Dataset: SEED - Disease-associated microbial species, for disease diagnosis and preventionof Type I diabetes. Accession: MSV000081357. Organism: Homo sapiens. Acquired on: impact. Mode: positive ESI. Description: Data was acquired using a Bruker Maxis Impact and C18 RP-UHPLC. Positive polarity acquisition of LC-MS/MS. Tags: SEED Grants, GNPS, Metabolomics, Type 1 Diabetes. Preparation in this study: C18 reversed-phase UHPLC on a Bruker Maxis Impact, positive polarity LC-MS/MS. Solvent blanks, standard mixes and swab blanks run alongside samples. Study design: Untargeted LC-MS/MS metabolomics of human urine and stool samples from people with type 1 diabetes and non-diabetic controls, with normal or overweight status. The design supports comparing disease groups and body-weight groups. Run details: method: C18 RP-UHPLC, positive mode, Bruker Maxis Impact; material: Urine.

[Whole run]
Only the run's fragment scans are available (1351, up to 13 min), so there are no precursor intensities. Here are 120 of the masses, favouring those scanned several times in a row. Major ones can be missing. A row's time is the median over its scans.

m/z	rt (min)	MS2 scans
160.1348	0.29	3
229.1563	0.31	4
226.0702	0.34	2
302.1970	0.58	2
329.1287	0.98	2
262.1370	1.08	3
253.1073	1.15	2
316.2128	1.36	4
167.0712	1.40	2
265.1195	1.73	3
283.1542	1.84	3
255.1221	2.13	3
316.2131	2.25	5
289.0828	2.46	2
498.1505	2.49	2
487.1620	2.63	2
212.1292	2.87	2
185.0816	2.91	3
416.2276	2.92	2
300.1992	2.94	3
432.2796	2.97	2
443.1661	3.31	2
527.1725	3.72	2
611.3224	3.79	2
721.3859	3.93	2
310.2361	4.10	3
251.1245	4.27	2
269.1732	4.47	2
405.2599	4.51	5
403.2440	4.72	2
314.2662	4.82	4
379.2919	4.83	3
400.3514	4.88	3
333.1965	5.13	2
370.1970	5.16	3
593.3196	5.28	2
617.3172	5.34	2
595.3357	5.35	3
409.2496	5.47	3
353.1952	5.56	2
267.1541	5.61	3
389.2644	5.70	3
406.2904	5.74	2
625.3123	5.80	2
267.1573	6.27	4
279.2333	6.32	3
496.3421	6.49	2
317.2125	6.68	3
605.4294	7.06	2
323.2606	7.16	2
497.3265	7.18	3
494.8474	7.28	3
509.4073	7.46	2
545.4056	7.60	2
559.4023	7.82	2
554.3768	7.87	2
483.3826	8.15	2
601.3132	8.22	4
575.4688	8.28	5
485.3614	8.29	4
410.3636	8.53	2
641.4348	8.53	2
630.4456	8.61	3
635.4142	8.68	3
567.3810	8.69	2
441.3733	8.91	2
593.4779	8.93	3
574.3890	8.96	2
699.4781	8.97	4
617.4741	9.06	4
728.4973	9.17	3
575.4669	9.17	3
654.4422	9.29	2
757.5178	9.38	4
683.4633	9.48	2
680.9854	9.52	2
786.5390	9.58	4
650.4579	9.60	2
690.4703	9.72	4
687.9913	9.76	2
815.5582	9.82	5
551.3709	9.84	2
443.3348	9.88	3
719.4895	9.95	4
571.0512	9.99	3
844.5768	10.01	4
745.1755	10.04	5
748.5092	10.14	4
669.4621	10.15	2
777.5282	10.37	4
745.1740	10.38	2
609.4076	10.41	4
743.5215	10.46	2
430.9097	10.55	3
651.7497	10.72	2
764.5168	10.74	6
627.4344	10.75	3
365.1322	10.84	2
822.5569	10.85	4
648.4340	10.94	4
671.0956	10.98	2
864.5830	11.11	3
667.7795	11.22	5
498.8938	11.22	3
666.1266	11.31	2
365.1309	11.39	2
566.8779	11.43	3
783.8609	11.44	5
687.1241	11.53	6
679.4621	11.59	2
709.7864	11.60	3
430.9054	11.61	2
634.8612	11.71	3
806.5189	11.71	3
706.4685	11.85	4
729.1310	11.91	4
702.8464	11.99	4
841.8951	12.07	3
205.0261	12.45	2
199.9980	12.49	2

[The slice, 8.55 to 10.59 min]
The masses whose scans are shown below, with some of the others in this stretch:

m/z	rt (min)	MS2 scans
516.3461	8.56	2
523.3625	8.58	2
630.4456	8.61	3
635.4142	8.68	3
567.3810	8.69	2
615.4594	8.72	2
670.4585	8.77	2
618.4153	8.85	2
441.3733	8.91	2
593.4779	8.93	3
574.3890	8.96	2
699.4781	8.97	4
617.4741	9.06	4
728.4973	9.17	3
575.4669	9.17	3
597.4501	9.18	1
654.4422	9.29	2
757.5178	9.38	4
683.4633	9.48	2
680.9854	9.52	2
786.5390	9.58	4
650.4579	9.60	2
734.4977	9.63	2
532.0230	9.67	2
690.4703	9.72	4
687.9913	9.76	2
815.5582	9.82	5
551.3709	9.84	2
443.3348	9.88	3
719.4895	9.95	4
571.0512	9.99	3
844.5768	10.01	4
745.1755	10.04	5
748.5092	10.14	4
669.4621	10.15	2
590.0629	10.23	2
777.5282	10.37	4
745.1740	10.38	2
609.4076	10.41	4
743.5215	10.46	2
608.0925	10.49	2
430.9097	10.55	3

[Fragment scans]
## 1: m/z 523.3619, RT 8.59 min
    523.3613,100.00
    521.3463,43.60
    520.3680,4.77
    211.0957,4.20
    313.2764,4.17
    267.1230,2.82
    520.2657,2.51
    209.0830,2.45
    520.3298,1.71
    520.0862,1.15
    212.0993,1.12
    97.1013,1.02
Best ion formula, uncertain: C28H52NaO7+.

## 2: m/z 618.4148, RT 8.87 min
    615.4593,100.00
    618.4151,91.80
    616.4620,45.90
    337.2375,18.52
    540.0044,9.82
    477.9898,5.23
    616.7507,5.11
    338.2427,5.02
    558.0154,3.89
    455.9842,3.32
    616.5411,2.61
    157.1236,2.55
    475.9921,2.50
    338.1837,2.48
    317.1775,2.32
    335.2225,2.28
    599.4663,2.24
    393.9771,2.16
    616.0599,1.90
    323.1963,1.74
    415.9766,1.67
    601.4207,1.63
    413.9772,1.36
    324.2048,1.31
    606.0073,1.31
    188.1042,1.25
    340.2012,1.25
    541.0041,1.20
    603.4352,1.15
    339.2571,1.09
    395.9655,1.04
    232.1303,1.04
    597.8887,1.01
Best ion formula, uncertain: C32H60NO10+. The call may need more than this one scan.

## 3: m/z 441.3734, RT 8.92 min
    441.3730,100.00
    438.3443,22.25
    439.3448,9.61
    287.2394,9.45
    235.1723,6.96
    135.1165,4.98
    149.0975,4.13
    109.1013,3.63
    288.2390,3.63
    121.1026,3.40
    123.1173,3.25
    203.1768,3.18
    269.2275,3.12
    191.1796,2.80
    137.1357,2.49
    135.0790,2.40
Best ion formula, uncertain: C30H49O2+. A better scan would help confirm this.

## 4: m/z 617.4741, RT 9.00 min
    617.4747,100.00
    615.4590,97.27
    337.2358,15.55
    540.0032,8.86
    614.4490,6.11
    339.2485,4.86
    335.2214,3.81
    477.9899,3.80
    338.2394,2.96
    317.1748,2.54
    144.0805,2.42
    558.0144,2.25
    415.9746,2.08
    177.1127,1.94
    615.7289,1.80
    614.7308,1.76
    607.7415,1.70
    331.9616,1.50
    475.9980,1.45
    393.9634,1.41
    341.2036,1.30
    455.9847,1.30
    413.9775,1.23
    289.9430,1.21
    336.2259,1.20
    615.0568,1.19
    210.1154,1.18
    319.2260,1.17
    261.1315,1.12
Ion C36H66NaO6+, likely [M+Na]+ of C36H66O6; structure open.

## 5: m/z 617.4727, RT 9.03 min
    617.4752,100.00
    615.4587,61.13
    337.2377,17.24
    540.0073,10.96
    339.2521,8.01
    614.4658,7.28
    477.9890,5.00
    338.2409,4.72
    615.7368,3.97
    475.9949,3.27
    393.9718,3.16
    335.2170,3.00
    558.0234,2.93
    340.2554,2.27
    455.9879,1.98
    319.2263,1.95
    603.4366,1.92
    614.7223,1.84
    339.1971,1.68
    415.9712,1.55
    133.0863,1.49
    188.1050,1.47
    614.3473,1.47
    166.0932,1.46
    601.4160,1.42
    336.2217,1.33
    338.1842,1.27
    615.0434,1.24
Ion C36H66NaO6+, likely [M+Na]+ of C36H66O6; structure open.

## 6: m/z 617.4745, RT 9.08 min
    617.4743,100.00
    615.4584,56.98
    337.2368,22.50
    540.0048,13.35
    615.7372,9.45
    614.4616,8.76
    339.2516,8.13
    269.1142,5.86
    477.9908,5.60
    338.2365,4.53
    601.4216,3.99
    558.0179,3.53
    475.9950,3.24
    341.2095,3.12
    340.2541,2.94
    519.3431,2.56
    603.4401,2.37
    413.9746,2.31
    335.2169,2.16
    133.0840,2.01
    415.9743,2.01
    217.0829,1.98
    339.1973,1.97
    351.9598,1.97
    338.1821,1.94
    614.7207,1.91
Best ion formula, uncertain: C36H66NaO6+.

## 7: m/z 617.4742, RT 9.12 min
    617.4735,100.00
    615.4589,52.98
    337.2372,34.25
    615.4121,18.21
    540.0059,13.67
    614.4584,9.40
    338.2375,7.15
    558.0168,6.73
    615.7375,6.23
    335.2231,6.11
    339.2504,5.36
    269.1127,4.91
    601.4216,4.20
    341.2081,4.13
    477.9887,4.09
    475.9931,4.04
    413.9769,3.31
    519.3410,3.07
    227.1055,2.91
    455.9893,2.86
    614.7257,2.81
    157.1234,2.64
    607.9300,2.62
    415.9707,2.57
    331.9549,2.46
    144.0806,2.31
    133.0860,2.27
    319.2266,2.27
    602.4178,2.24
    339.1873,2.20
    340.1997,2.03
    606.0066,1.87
Best ion formula, uncertain: C36H66NaO6+.

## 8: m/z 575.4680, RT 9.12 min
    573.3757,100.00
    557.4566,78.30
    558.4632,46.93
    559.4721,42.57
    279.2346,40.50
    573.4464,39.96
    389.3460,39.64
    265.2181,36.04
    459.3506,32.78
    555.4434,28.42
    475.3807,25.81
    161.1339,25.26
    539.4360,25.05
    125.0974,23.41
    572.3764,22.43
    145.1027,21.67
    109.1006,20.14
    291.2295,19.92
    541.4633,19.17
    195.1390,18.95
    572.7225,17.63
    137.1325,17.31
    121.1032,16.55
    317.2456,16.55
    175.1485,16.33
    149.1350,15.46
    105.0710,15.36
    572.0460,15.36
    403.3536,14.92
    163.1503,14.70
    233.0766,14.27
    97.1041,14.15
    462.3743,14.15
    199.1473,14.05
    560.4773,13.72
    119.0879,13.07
Best ion formula, uncertain: C36H63O5+. Confidence 0.53.
Peak formulas, by exact mass:
  105.0710 = C8H9+
  109.1006 = C8H13+
  125.0974 = C8H13O+
  137.1325 = C10H17+
  145.1027 = C11H13+
  161.1339 = C12H17+
  175.1485 = C13H19+
  195.1390 = C12H19O2+
  199.1473 = C15H19+
  265.2181 = C17H29O2+
  279.2346 = C18H31O2+
  291.2295 = C19H31O2+
  317.2456 = C21H33O2+
  389.3460 = C26H45O2+
  403.3536 = C27H47O2+
  459.3506 = C29H47O4+
  475.3807 = C30H51O4+
  557.4566 = C36H61O4+

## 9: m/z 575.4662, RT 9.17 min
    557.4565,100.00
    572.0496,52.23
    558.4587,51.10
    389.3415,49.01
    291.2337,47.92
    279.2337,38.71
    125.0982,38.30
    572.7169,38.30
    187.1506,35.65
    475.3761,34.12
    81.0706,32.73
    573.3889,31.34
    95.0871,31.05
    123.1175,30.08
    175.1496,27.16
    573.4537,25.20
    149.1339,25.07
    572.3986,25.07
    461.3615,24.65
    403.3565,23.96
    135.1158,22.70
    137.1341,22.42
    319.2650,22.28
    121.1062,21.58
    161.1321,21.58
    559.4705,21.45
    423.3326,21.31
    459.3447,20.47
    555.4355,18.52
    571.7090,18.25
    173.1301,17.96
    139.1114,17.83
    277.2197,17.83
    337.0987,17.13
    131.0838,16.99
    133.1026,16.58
Best ion formula, uncertain: C36H63O5+. Confidence 0.80.
Peak formulas, by exact mass:
  81.0706 = C6H9+
  95.0871 = C7H11+
  123.1175 = C9H15+
  131.0838 = C10H11+
  133.1026 = C10H13+
  135.1158 = C10H15+
  137.1341 = C10H17+
  139.1114 = C9H15O+
  149.1339 = C11H17+
  161.1321 = C12H17+
  175.1496 = C13H19+
  279.2337 = C18H31O2+
  291.2337 = C19H31O2+
  319.2650 = C21H35O2+
  389.3415 = C26H45O2+
  403.3565 = C27H47O2+
  459.3447 = C29H47O4+
  461.3615 = C29H49O4+
  475.3761 = C30H51O4+
  557.4565 = C36H61O4+

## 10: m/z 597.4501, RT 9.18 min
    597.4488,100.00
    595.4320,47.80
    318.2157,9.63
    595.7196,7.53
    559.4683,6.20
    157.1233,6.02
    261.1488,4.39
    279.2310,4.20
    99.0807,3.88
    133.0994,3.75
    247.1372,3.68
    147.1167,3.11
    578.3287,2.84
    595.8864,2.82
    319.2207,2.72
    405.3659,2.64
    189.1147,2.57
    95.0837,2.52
Best ion formula, uncertain: C36H62NaO5+. Another ion of the same compound would help confirm this.

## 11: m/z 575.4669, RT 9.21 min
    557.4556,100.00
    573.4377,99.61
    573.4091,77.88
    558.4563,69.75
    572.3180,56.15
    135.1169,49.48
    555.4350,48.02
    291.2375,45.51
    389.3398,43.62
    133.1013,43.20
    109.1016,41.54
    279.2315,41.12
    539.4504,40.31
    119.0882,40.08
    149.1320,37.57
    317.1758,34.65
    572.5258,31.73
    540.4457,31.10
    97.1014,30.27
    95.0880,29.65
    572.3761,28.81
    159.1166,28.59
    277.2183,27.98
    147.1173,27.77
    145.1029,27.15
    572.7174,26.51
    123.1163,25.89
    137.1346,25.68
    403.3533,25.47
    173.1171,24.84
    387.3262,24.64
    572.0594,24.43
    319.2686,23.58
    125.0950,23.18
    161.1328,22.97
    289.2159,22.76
Best ion formula, uncertain: C36H63O5+.

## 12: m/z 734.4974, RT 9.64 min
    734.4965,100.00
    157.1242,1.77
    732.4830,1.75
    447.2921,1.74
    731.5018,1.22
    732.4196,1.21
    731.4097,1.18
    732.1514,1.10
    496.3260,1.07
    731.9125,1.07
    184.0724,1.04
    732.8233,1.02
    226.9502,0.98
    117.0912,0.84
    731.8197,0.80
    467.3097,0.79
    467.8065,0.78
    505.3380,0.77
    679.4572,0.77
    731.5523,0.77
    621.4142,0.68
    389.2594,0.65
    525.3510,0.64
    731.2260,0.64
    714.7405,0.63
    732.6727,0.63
Best ion formula, uncertain: C38H73NO10P+.

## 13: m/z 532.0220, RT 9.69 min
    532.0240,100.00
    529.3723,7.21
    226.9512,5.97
Likely inorganic or metal-containing ion. A better scan would help confirm this. Confidence 0.71.

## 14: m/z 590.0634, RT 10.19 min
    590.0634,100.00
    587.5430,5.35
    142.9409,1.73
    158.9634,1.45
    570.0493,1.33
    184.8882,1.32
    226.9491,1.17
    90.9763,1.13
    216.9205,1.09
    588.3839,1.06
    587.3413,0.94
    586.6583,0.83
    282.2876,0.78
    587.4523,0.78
Likely inorganic or metal-containing ion. A better scan would help confirm this. Confidence 0.77.

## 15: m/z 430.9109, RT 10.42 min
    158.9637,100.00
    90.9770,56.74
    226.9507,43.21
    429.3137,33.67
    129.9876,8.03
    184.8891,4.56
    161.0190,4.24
Likely salt cluster ion. Confidence 0.84.

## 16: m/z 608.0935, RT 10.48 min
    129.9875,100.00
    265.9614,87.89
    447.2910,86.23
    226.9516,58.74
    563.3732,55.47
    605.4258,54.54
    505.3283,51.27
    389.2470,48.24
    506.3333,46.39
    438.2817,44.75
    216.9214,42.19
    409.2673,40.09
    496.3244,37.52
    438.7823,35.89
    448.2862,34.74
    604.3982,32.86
Likely inorganic or metal-containing ion. A better scan would help confirm this. Confidence 0.77.

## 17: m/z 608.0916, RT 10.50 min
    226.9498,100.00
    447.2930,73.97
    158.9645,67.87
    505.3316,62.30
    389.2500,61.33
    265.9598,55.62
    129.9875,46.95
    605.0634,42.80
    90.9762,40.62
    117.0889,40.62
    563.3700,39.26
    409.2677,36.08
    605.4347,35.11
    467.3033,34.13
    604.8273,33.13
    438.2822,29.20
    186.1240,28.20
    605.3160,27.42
Likely inorganic or metal-containing ion. A better scan would help confirm this. Confidence 0.78.

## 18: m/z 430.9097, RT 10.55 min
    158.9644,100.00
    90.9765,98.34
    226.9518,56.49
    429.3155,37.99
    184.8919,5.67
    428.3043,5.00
Likely salt cluster ion. Confidence 0.84.

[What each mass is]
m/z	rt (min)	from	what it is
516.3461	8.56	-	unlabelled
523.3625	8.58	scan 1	tentatively C28H52NaO7+
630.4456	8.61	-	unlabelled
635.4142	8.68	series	probably a PEG-type polymer or detergent, in a series 44.026 Da apart in neutral mass
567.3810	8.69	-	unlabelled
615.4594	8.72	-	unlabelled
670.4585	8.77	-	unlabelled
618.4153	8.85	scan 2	tentatively C32H60NO10+, in a PEG-type series, so probably a contaminant
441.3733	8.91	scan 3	tentatively C30H49O2+
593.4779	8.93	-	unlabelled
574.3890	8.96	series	probably a PEG-type polymer or detergent, in a series 44.026 Da apart in neutral mass
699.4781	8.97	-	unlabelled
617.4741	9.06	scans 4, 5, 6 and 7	probably C36H66O6 [M+Na]+
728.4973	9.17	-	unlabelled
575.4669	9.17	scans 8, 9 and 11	tentatively C36H63O5+
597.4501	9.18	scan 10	tentatively C36H62NaO5+
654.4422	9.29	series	probably a PEG-type polymer or detergent, in a series 44.026 Da apart in neutral mass
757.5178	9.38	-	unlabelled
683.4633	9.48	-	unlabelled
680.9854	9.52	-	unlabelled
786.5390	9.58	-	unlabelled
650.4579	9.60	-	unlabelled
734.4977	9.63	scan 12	tentatively C38H73NO10P+
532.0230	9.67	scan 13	probably an inorganic or metal-containing ion
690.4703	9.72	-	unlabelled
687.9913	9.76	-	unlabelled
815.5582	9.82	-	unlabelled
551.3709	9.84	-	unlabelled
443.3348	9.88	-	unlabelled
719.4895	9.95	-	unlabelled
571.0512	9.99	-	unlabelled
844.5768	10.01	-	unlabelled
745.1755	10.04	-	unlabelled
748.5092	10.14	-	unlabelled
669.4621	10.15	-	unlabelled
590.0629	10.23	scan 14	probably an inorganic or metal-containing ion
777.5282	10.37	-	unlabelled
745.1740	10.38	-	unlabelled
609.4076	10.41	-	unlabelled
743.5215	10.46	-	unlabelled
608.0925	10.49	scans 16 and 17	probably an inorganic or metal-containing ion
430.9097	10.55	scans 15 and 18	probably a salt cluster ion